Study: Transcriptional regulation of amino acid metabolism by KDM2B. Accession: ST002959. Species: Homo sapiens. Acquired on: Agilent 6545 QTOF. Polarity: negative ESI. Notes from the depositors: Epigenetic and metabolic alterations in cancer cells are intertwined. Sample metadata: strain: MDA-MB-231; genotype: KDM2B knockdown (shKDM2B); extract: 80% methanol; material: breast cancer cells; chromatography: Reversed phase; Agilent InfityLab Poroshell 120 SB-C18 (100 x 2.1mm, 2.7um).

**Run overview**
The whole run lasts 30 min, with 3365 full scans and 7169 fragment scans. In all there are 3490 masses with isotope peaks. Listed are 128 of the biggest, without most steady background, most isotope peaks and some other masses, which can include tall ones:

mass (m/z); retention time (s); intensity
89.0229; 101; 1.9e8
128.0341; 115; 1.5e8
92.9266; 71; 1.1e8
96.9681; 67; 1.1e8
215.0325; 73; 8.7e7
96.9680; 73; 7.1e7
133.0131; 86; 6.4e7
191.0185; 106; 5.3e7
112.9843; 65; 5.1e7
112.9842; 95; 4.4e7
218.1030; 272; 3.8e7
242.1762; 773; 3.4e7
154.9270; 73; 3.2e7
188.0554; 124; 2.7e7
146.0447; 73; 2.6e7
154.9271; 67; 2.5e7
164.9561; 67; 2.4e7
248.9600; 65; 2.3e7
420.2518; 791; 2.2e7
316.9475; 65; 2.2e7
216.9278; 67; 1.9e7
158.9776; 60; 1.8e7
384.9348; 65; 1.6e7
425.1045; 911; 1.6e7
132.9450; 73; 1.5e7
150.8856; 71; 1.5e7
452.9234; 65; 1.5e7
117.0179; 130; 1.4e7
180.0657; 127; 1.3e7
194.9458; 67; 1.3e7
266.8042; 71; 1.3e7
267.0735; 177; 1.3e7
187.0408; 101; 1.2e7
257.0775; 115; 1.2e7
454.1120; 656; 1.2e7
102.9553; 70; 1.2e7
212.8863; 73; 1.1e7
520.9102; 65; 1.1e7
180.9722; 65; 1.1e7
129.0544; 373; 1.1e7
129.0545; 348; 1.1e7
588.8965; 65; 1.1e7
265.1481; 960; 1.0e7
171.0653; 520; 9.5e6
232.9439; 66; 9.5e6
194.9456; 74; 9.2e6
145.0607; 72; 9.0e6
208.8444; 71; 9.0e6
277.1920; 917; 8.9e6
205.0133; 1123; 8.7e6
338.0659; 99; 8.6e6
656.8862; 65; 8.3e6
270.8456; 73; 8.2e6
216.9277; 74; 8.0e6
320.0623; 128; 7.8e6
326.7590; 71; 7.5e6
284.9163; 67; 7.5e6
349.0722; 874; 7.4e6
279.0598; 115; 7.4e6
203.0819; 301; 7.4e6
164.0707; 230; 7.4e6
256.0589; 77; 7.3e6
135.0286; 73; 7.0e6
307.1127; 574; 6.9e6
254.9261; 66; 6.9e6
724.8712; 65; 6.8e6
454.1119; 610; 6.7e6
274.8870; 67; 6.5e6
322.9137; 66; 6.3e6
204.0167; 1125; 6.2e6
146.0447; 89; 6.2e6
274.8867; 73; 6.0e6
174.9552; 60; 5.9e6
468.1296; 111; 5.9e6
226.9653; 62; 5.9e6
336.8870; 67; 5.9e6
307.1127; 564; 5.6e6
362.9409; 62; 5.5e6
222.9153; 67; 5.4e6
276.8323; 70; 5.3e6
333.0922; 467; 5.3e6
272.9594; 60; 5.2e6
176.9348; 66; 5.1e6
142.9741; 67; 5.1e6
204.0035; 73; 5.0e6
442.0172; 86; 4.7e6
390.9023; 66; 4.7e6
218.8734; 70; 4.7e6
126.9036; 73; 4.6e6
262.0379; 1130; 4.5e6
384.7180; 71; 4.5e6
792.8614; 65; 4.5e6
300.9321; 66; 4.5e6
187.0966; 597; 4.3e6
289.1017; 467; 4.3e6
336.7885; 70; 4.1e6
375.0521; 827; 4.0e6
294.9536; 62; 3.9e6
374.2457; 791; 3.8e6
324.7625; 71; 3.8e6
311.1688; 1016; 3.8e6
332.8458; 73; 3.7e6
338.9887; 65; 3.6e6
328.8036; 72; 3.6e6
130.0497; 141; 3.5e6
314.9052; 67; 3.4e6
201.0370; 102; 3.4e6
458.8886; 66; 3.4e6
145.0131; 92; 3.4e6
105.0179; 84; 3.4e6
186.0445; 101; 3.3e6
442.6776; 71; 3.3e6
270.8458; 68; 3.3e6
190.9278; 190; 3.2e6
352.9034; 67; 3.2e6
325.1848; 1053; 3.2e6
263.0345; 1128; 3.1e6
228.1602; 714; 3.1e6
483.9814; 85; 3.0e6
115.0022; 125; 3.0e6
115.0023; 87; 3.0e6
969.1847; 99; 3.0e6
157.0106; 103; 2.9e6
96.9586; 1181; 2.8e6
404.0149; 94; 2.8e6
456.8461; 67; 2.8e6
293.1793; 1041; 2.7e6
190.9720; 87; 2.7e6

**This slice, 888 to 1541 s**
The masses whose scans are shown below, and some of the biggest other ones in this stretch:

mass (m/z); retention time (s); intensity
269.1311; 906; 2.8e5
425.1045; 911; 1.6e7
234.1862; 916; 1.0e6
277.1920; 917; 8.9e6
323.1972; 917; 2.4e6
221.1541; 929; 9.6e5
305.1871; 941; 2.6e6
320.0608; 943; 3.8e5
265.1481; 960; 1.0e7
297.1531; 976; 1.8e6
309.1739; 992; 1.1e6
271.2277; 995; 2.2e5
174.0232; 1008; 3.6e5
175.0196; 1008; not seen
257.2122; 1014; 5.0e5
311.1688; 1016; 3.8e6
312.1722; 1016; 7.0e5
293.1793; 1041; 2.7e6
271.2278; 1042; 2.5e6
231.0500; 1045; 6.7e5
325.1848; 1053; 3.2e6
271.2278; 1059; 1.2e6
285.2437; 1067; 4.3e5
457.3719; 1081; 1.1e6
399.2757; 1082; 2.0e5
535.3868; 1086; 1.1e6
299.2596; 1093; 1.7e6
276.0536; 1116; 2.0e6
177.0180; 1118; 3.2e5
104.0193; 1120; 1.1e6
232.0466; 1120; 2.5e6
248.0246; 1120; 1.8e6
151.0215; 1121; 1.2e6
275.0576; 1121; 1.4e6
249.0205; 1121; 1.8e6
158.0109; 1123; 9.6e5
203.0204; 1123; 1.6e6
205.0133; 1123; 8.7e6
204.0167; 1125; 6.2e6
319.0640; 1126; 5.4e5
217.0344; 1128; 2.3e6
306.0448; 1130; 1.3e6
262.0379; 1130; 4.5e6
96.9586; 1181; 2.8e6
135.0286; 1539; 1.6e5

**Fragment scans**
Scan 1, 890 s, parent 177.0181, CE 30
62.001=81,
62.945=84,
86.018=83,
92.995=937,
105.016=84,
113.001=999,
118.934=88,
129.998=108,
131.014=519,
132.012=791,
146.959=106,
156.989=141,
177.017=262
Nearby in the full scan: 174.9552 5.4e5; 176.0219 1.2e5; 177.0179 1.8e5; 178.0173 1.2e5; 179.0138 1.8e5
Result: Tentative composition C9H5O4-. This ion alone may not settle the call. Some main peaks are unassigned, so the spectrum may be mixed.

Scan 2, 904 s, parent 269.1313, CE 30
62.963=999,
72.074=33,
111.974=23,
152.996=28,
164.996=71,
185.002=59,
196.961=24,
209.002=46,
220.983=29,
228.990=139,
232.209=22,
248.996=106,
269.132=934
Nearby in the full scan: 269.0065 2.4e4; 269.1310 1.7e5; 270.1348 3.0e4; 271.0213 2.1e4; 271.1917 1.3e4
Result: Candidate ion formulas, none certain: C14H22O3P- 0.22.

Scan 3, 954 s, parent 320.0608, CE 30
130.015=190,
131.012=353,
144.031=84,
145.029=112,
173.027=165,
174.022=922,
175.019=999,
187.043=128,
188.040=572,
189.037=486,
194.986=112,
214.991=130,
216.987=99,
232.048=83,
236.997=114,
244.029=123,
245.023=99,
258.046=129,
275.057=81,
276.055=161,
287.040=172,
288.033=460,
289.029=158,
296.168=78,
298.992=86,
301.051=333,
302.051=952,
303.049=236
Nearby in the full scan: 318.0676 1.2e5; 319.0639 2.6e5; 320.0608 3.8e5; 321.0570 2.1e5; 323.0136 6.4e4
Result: Losses from the precursor: CH4O to 288.033.

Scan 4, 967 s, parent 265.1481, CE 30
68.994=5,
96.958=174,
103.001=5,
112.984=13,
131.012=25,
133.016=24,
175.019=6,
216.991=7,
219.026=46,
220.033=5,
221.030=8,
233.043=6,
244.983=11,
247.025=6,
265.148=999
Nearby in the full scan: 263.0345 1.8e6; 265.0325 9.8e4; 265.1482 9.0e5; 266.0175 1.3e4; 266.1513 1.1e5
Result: Candidate ion formulas, none certain: C12H25O4S- 0.37.

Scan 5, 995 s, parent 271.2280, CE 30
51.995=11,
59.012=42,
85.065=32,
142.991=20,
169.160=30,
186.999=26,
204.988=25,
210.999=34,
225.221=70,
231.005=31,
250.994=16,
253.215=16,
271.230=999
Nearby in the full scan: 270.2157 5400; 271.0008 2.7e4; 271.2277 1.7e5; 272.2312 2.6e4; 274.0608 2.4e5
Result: Losses from the precursor: H2O to 253.215, CH2O2 to 225.221.

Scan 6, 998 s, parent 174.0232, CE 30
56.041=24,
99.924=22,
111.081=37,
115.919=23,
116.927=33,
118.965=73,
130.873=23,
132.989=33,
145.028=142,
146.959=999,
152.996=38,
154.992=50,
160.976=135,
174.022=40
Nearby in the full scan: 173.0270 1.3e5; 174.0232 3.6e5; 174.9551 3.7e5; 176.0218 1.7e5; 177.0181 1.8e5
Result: Likely inorganic or metal-containing ion.

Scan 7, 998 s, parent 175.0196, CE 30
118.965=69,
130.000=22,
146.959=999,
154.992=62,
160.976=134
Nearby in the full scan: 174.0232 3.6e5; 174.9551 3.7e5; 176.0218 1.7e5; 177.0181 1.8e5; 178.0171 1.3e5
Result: Likely inorganic or metal-containing ion.

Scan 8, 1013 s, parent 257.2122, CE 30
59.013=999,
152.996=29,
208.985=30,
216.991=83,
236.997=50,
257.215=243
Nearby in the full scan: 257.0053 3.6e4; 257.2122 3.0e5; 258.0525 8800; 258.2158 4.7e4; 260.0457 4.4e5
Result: The ion is C15H29O3-.
Fragment ions: 59.013 C2H3O2-

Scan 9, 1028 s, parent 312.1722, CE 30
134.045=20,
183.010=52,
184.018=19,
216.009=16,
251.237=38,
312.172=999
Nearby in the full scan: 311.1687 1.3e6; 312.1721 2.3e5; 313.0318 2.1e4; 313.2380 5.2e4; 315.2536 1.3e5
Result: Tentative composition C17H27O3S-. What was isolated is the M+1 isotope of that ion.

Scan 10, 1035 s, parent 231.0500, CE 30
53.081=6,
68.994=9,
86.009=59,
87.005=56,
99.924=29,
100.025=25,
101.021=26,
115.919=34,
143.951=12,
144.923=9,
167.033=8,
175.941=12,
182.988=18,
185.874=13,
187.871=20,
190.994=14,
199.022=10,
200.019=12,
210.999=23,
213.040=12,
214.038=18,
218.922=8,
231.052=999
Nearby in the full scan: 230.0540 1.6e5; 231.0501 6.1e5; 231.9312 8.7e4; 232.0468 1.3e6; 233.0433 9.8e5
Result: Losses from the precursor: CH4O to 199.022, CH2O2 + H2O to 167.033.

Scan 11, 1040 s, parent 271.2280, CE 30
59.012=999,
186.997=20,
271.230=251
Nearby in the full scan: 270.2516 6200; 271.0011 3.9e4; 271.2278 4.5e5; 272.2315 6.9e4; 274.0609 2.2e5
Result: The ion is C16H31O3-. Likely class: Fatty Acyls.
Fragment ions: 59.012 C2H3O2-

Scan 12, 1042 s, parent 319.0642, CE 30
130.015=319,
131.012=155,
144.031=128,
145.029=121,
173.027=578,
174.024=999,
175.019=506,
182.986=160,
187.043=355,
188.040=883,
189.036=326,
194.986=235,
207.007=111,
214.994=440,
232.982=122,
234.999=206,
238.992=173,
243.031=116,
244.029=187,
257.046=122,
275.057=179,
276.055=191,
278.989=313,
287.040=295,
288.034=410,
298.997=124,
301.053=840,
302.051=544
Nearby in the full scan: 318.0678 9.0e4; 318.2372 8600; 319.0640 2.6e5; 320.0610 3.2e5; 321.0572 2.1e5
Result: Formula only (level 4): ion C16H13ClFN2O2-; adduct uncertain.
Fragment ions: 301.053 C16H11ClFN2O- (loss of H2O); 275.057 C14H12ClN2O2- (loss of C2HF); 257.046 C14H10ClN2O- (loss of C2H3FO); 207.007 C10H6ClNO2-•; 187.043 C8H9ClFN2-; 174.024 C8H8ClFO-•; 173.027 C7H7ClFN2-; 145.029 C9H5O2-

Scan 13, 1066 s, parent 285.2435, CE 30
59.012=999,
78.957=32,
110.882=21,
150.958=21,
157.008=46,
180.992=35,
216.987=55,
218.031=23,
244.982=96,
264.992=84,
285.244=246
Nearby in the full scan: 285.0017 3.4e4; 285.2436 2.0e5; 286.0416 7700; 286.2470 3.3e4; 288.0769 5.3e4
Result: The ion is C17H33O3-. Likely class: Fatty Acyls.
Fragment ions: 285.244 precursor; 59.012 C2H3O2-

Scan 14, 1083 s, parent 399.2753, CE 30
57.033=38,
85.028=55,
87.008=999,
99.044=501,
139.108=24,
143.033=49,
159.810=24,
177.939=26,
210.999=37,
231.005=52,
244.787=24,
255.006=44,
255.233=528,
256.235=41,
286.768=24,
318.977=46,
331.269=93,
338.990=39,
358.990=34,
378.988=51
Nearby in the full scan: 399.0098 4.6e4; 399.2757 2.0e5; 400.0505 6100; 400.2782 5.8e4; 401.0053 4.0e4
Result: C22H39O6-; most likely C22H40O6 as [M-H]-. No structure assigned.
Fragment ions: 143.033 C6H7O4-; 99.044 C5H7O2-; 87.008 C3H3O3-; 85.028 C4H5O2-

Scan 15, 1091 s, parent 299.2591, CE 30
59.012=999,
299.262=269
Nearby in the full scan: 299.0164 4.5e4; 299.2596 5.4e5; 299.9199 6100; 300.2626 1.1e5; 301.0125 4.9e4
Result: Tentatively 3-hydroxyoctadecanoate, CCCCCCCCCCCCCCCC(O)CC(=O)O or a related isomer (C18H36O3, [M-H]-). Likely class: Fatty Acyls.
Fragment ions: 59.012 C2H3O2-
Chance of each structure for C18H36O3 [M-H]-: 0.27 3-hydroxyoctadecanoate, CCCCCCCCCCCCCCCC(O)CC(=O)O; 0.73 not listed

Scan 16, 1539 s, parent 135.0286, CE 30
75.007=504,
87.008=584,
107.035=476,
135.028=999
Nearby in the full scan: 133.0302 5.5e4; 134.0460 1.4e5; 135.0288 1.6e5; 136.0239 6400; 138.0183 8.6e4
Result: The ion is C4H7O5-.
Fragment ions: 135.028 precursor; 107.035 C3H7O4- (loss of CO); 87.008 C3H3O3- (loss of CH4O2); 75.007 C2H3O3- (loss of C2H4O2)

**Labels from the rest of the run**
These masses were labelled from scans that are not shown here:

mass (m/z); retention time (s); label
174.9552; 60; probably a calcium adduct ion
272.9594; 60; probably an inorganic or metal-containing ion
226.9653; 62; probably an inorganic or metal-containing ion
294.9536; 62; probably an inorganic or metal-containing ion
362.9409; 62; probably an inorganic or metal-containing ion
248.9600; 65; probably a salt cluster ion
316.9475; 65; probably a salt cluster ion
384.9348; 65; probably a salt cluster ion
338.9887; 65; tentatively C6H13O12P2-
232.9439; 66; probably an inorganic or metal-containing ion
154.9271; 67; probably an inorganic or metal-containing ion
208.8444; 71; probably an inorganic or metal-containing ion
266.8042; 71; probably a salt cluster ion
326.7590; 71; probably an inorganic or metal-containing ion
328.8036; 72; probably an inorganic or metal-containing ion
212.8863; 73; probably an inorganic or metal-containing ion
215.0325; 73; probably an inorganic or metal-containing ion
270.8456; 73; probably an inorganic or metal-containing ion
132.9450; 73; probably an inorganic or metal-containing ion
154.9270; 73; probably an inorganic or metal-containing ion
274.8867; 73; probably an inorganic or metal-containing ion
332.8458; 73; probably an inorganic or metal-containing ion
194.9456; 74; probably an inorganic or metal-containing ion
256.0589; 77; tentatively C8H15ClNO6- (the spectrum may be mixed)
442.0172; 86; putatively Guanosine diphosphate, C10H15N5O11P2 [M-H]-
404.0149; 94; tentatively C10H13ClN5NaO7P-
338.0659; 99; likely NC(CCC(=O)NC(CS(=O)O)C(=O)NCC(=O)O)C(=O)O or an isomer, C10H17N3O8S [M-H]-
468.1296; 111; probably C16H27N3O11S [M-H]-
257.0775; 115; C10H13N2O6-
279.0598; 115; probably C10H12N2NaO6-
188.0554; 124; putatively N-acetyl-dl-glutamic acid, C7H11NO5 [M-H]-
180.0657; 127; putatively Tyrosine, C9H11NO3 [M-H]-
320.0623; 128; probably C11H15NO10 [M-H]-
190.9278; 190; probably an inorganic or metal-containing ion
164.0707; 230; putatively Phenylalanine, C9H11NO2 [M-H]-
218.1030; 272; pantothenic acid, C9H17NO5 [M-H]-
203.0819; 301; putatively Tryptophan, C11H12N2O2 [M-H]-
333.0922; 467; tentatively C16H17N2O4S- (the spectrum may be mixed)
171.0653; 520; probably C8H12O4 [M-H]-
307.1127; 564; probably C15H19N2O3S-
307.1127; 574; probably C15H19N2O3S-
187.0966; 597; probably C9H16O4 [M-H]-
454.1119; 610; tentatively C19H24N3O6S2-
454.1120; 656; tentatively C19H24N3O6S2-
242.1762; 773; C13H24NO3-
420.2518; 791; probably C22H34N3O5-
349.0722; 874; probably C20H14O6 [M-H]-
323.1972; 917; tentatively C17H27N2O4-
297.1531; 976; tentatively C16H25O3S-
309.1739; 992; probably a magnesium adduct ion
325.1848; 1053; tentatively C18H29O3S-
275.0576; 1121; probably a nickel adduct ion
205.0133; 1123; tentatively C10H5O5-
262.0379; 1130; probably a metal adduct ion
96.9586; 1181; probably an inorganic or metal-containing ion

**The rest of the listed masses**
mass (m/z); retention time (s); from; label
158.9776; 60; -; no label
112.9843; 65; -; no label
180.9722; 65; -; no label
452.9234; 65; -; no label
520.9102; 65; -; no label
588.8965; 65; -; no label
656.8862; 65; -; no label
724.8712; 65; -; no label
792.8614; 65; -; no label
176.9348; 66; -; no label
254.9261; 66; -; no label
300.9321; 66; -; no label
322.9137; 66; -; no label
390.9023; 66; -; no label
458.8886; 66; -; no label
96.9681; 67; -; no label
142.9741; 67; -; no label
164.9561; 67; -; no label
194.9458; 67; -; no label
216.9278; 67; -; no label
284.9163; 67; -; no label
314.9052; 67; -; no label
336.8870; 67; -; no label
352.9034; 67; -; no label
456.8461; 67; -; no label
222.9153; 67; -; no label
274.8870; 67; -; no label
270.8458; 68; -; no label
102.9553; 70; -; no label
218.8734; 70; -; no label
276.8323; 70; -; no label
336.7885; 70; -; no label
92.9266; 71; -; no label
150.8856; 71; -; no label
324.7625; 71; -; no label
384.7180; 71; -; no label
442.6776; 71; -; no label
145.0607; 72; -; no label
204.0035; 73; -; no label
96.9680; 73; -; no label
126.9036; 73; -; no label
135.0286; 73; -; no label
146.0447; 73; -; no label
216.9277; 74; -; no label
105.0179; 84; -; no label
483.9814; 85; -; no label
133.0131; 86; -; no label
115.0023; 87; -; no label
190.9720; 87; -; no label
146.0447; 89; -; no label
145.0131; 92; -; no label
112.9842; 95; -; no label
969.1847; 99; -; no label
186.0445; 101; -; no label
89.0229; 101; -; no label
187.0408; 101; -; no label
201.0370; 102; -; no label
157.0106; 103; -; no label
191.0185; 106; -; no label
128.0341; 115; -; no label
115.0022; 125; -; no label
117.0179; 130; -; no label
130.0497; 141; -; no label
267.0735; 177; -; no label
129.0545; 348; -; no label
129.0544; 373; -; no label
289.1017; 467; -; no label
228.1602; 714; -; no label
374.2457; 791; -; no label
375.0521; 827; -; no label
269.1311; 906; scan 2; no label
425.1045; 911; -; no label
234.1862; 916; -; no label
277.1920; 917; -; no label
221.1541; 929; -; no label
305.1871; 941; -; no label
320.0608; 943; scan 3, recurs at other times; no label (perhaps background, or a peak's tail)
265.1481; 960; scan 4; no label
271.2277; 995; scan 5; no label
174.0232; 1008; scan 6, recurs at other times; probably an inorganic or metal-containing ion (perhaps background, or a peak's tail)
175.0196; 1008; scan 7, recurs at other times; probably an inorganic or metal-containing ion (not in the survey scan, so doubtful) (perhaps background, or a peak's tail)
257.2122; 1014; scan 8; C15H29O3-
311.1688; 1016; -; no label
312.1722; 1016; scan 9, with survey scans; probably an isotope peak of 311.1688
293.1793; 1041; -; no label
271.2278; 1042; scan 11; C16H31O3-
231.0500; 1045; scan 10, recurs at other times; no label (perhaps background, or a peak's tail)
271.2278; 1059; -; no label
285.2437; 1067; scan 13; C17H33O3-
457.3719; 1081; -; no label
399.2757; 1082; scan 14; probably C22H40O6 [M-H]-
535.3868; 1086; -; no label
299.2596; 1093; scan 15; tentatively 3-hydroxyoctadecanoate or an isomer, C18H36O3 [M-H]-
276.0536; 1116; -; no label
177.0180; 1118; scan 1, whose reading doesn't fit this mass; no label
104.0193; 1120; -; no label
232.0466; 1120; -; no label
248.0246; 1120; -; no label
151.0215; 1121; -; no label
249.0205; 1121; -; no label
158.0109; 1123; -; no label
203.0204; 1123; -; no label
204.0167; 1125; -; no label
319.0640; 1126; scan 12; C16H13ClFN2O2-
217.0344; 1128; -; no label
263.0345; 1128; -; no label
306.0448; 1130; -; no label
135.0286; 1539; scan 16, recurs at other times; C4H7O5- (perhaps background, or a peak's tail)